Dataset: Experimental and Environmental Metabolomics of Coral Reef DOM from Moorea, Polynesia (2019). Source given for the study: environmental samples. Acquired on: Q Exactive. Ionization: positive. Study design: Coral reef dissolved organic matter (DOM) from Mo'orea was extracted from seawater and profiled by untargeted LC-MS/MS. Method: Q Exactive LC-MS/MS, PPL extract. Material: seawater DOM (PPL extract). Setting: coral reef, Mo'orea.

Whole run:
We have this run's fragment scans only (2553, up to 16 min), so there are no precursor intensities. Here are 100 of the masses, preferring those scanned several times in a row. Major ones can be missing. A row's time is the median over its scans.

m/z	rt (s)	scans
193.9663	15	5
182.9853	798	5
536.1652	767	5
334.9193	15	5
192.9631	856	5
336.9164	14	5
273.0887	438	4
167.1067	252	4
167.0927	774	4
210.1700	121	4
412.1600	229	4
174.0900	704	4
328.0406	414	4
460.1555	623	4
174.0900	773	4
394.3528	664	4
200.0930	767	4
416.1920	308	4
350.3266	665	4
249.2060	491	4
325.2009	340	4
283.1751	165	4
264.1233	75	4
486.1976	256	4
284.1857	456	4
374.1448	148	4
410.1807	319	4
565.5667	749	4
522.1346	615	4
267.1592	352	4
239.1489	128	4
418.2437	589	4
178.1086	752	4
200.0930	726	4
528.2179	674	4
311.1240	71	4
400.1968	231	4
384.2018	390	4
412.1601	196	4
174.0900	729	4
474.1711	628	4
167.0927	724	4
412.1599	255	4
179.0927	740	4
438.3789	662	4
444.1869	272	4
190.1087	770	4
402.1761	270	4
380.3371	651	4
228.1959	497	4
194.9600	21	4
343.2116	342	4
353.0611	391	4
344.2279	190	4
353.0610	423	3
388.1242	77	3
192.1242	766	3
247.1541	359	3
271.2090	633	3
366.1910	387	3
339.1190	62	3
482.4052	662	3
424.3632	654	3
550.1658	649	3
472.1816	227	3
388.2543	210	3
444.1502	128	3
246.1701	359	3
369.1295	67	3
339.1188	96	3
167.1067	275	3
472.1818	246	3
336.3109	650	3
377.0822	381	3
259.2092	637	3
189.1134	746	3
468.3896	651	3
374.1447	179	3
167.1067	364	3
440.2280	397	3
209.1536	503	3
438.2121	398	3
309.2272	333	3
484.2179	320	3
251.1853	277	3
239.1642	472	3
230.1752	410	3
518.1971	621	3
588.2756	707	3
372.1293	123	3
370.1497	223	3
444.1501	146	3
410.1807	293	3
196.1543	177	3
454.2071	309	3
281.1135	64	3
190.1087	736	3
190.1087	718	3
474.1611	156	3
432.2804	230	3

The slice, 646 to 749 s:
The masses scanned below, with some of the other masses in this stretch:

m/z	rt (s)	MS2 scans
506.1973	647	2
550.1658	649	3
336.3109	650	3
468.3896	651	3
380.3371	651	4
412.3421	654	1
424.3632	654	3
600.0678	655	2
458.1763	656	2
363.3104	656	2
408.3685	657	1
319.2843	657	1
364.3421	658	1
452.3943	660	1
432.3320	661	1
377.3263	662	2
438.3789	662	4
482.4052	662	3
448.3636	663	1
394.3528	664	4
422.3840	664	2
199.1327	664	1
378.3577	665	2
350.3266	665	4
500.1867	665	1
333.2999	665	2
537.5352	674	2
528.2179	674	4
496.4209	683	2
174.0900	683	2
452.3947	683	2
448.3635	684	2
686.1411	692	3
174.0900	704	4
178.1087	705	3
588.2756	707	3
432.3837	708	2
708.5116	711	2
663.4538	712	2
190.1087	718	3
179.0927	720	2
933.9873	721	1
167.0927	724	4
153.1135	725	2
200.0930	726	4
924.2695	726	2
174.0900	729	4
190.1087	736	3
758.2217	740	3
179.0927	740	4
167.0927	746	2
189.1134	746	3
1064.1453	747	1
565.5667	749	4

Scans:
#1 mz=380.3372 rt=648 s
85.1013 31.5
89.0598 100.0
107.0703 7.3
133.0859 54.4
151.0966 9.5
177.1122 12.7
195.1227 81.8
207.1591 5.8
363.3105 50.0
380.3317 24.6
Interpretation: [M+NH4]+ of C20H42O5; probably 3,6,9,12-Tetraoxatetracosan-1-ol, CCCCCCCCCCCCOCCOCCOCCOCCO or a near isomer.
Peak formulas, by exact mass: 85.1013 = C6H13+; 107.0703 = C4H11O3+; 151.0966 = C6H15O4+; 195.1227 = C8H19O5+; 207.1591 = C10H23O4+; 363.3105 = C20H43O5+ (NH3 lost)

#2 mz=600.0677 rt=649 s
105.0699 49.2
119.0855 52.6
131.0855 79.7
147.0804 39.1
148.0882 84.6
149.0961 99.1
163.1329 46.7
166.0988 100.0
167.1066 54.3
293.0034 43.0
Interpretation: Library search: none. No confident formula. Small ions: 163.1329 C8H19O3+, 149.0961 C10H13O+, 131.0855 C10H11+, 119.0855 C9H11+, 105.0699 C8H9+.

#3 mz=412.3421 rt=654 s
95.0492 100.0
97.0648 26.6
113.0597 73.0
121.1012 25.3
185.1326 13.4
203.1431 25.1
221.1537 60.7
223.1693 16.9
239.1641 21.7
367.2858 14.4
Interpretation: C24H46NO4+; most likely C24H42O4 as [M+NH4]+. No structure assigned.
Peak formulas, by exact mass: 95.0492 = C6H7O+; 97.0648 = C6H9O+; 113.0597 = C6H9O2+; 121.1012 = C9H13+; 185.1326 = C14H17+; 203.1431 = C14H19O+; 221.1537 = C14H21O2+; 223.1693 = C14H23O2+; 239.1641 = C14H23O3+

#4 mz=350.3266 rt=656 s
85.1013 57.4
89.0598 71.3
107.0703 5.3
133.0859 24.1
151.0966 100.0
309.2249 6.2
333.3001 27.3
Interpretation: Tentatively 2-[2-(2-tridecoxyethoxy)ethoxy]ethanol, CCCCCCCCCCCCCOCCOCCOCCO or a related isomer (C19H40O4, [M+NH4]+).
Peak formulas, by exact mass: 85.1013 = C6H13+; 107.0703 = C4H11O3+; 151.0966 = C6H15O4+; 333.3001 = C19H41O4+ (NH3 lost)

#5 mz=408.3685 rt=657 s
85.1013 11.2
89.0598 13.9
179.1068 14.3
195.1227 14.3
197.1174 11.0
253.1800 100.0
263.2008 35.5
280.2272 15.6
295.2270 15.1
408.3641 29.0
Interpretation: Tentative composition C22H50NO5+. This scan alone may not settle the call. Some main peaks are unassigned, so the spectrum may be mixed.

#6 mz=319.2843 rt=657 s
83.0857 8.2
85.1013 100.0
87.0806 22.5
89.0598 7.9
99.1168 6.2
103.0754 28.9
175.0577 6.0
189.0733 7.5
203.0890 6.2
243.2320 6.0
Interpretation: Tentatively Triethylene Glycol Monododecyl Ether, CCCCCCCCCCCCOCCOCCOCCO or a related isomer (C18H38O4, [M+H]+).
Peak formulas, by exact mass: 83.0857 = C6H11+; 85.1013 = C6H13+; 87.0806 = C5H11O+; 99.1168 = C7H15+; 103.0754 = C5H11O2+; 243.2320 = C15H31O2+ (C3H8O2 lost)

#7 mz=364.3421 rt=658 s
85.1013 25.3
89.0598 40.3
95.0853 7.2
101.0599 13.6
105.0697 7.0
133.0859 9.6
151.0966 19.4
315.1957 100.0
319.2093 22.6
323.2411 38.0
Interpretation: Tentative composition C20H46NO4+. This scan alone may not settle the call.

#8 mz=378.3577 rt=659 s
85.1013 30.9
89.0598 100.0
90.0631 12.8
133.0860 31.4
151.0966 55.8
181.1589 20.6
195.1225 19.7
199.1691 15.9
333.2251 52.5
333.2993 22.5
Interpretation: Tentatively 2-[2-(2-pentadecoxyethoxy)ethoxy]ethanol, CCCCCCCCCCCCCCCOCCOCCOCCO or a related isomer (C21H44O4, [M+NH4]+).
Structure candidates for C21H44O4 [M+NH4]+, most likely first: 2-[2-(2-pentadecoxyethoxy)ethoxy]ethanol, CCCCCCCCCCCCCCCOCCOCCOCCO: 23%; not listed: 77%
Peak formulas, by exact mass: 85.1013 = C6H13+; 151.0966 = C6H15O4+; 181.1589 = C12H21O+; 199.1691 = C12H23O2+; 333.2993 = C19H41O4+ (C2H7N lost)

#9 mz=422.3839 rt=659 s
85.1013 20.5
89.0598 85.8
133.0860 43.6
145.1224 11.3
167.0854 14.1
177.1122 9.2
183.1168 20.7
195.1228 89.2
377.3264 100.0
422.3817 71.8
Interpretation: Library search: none. No confident formula. Precursor loses C2H7N to 377.3264. Small ions: 145.1224 C8H17O2+, 133.0860 C6H13O3+, 89.0598 C4H9O2+, 85.1013 C6H13+.

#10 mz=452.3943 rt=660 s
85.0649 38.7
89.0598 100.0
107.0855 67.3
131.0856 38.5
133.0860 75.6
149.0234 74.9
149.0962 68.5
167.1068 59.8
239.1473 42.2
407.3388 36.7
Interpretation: Tentative composition C24H54NO6+.
Peak formulas, by exact mass: 85.0649 = C5H9O+; 107.0855 = C8H11+; 131.0856 = C10H11+; 149.0962 = C10H13O+; 167.1068 = C10H15O2+

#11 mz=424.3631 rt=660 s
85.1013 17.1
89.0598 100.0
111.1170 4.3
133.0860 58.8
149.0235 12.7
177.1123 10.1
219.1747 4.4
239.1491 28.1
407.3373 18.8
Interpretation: [M+NH4]+ of C22H46O6; probably Laureth-5, CCCCCCCCCCCCOCCOCCOCCOCCOCCO or a near isomer.
Peak formulas, by exact mass: 85.1013 = C6H13+; 111.1170 = C8H15+; 219.1747 = C15H23O+; 239.1491 = C10H23O6+; 407.3373 = C22H47O6+ (NH3 lost)

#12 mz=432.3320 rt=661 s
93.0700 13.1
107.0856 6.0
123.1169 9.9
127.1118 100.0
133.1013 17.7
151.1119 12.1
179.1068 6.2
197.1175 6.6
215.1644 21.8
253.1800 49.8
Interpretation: Tentative composition C23H46NO6+.
Peak formulas, by exact mass: 93.0700 = C7H9+; 107.0856 = C8H11+; 123.1169 = C9H15+; 127.1118 = C8H15O+; 133.1013 = C10H13+; 151.1119 = C10H15O+; 179.1068 = C11H15O2+; 197.1175 = C11H17O3+; 215.1644 = C12H23O3+

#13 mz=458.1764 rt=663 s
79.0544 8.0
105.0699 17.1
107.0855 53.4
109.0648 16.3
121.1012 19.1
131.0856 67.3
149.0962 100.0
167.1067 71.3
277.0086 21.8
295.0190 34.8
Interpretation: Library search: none. Tentative formulas, best first: C28H25FNO4+, score 0.13. Small ions: 167.1067 C10H15O2+, 149.0962 C10H13O+, 131.0856 C10H11+, 121.1012 C9H13+, 109.0648 C7H9O+, 107.0855 C8H11+, 105.0699 C8H9+, 79.0544 C6H7+.

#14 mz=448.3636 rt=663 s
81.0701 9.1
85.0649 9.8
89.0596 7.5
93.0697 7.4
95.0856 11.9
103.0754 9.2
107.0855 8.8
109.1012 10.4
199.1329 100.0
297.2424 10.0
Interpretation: C24H50NO6+; most likely C24H46O6 as [M+NH4]+. No structure assigned. This scan alone may not settle the call.
Peak formulas, by exact mass: 81.0701 = C6H9+; 85.0649 = C5H9O+; 93.0697 = C7H9+; 95.0856 = C7H11+; 103.0754 = C5H11O2+; 107.0855 = C8H11+; 109.1012 = C8H13+; 199.1329 = C11H19O3+

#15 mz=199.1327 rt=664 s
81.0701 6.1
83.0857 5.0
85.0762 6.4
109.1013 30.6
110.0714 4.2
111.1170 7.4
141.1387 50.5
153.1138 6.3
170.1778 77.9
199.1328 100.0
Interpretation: Tentative composition C11H19O3+.

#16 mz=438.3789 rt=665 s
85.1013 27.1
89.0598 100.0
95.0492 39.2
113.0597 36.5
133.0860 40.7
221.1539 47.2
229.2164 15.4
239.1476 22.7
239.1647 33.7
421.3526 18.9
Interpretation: Tentatively 2-[2-[2-[2-(2-tridecoxyethoxy)ethoxy]ethoxy]ethoxy]ethanol, CCCCCCCCCCCCCOCCOCCOCCOCCOCCO or a related isomer (C23H48O6, [M+NH4]+).
Structure candidates for C23H48O6 [M+NH4]+, most likely first: 2-[2-[2-[2-(2-tridecoxyethoxy)ethoxy]ethoxy]ethoxy]ethanol, CCCCCCCCCCCCCOCCOCCOCCOCCOCCO: 14%; not listed: 86%
Peak formulas, by exact mass: 85.1013 = C6H13+; 95.0492 = C6H7O+; 113.0597 = C6H9O2+; 221.1539 = C14H21O2+; 229.2164 = C14H29O2+; 239.1647 = C14H23O3+; 421.3526 = C23H49O6+ (NH3 lost)

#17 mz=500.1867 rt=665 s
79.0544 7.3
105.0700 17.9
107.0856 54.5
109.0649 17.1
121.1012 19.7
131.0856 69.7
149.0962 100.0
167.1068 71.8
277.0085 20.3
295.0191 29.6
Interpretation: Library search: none. Tentative formulas, best first: C17H36NNaO12P+, score 0.15. Small ions: 167.1068 C10H15O2+, 149.0962 C10H13O+, 131.0856 C10H11+, 121.1012 C9H13+, 109.0649 C7H9O+, 107.0856 C8H11+, 105.0700 C8H9+, 79.0544 C6H7+.

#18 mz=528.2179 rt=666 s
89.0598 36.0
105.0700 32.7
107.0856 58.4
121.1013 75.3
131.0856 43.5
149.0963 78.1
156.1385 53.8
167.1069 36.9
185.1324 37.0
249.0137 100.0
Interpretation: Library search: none. Tentative formulas, best first: C25H39NO7PS+, score 0.13. Small ions: 167.1069 C10H15O2+, 156.1385 C9H18NO+, 149.0963 C10H13O+, 131.0856 C10H11+, 121.1013 C9H13+, 107.0856 C8H11+, 105.0700 C8H9+, 89.0598 C4H9O2+.

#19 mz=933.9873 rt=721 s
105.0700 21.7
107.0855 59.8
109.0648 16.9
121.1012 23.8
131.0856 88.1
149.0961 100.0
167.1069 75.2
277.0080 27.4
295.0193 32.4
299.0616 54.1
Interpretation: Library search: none. No confident formula. Small ions: 167.1069 C10H15O2+, 149.0961 C10H13O+, 131.0856 C10H11+, 121.1012 C9H13+, 109.0648 C7H9O+, 107.0855 C8H11+, 105.0700 C8H9+.

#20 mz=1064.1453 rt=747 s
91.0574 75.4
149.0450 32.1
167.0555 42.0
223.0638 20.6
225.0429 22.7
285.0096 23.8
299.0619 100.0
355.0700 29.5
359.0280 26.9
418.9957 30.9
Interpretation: Reads as siloxane background ion.

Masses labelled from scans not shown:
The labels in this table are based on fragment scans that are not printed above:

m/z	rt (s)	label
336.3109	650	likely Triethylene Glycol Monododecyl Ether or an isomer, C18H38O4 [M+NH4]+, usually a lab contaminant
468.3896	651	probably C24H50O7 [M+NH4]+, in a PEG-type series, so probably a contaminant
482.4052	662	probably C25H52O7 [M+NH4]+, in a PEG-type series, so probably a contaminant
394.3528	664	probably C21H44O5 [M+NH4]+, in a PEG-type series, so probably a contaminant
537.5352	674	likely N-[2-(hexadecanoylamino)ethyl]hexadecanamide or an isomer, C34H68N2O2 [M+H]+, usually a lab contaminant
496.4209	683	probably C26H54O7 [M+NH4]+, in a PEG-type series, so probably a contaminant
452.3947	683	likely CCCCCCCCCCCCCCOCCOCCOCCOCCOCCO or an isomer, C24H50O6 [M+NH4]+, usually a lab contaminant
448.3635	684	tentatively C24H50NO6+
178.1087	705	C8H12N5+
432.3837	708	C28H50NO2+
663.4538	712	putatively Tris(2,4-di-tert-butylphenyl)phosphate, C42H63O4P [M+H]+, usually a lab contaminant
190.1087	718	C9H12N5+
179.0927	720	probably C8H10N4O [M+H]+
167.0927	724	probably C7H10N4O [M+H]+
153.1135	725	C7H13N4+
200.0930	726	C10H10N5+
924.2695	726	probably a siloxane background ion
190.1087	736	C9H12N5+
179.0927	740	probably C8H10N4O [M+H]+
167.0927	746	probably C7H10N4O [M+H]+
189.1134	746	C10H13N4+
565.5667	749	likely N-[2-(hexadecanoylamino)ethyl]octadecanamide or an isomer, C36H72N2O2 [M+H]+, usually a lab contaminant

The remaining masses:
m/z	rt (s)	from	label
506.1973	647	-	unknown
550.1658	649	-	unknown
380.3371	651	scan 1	likely 3,6,9,12-Tetraoxatetracosan-1-ol or an isomer, C20H42O5 [M+NH4]+, usually a lab contaminant
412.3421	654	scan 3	probably C24H42O4 [M+NH4]+
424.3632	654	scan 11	likely Laureth-5 or an isomer, C22H46O6 [M+NH4]+, usually a lab contaminant
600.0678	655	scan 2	unknown
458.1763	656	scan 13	unknown
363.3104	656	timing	probably [M+H]+ of the molecule that gives 380.3371 (likely 3,6,9,12-Tetraoxatetracosan-1-ol or an isomer), usually a lab contaminant
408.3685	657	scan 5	tentatively C22H50NO5+ (the spectrum may be mixed), in a PEG-type series, so probably a contaminant
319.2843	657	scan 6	tentatively Triethylene Glycol Monododecyl Ether or an isomer, C18H38O4 [M+H]+, usually a lab contaminant
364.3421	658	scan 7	tentatively C20H46NO4+, in a PEG-type series, so probably a contaminant
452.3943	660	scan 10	tentatively C24H54NO6+, in a PEG-type series, so probably a contaminant
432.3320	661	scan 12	tentatively C23H46NO6+
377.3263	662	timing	probably [M+H]+ of the molecule that gives 394.3528 (C21H44O5), in a PEG-type series, so probably a contaminant
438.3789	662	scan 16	tentatively 2-[2-[2-[2-(2-tridecoxyethoxy)ethoxy]ethoxy]ethoxy]ethanol or an isomer, C23H48O6 [M+NH4]+, usually a lab contaminant
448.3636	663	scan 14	probably C24H46O6 [M+NH4]+
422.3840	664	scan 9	unknown
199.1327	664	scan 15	tentatively C11H19O3+
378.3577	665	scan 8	tentatively 2-[2-(2-pentadecoxyethoxy)ethoxy]ethanol or an isomer, C21H44O4 [M+NH4]+, usually a lab contaminant
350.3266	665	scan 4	tentatively 2-[2-(2-tridecoxyethoxy)ethoxy]ethanol or an isomer, C19H40O4 [M+NH4]+, usually a lab contaminant
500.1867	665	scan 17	unknown
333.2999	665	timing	probably [M+H]+ of the molecule that gives 350.3266 (tentatively 2-[2-(2-tridecoxyethoxy)ethoxy]ethanol or an isomer), usually a lab contaminant
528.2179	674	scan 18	unknown
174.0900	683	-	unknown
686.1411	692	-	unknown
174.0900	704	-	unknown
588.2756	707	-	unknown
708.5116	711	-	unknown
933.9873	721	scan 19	unknown
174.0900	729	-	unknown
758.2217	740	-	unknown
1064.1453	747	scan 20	probably a siloxane background ion

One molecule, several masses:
- At 651 s, 2 masses probably come from one molecule, likely 3,6,9,12-Tetraoxatetracosan-1-ol or an isomer (C20H42O5), usually a lab contaminant: 380.3371 [M+NH4]+ and 363.3104 [M+H]+.
- At 664 s, 2 masses probably come from one molecule, C21H44O5, in a PEG-type series, so probably a contaminant: 394.3528 [M+NH4]+ and 377.3263 [M+H]+.
- At 665 s, 2 masses probably come from one molecule, tentatively 2-[2-(2-tridecoxyethoxy)ethoxy]ethanol or an isomer (C19H40O4), usually a lab contaminant: 350.3266 [M+NH4]+ and 333.2999 [M+H]+.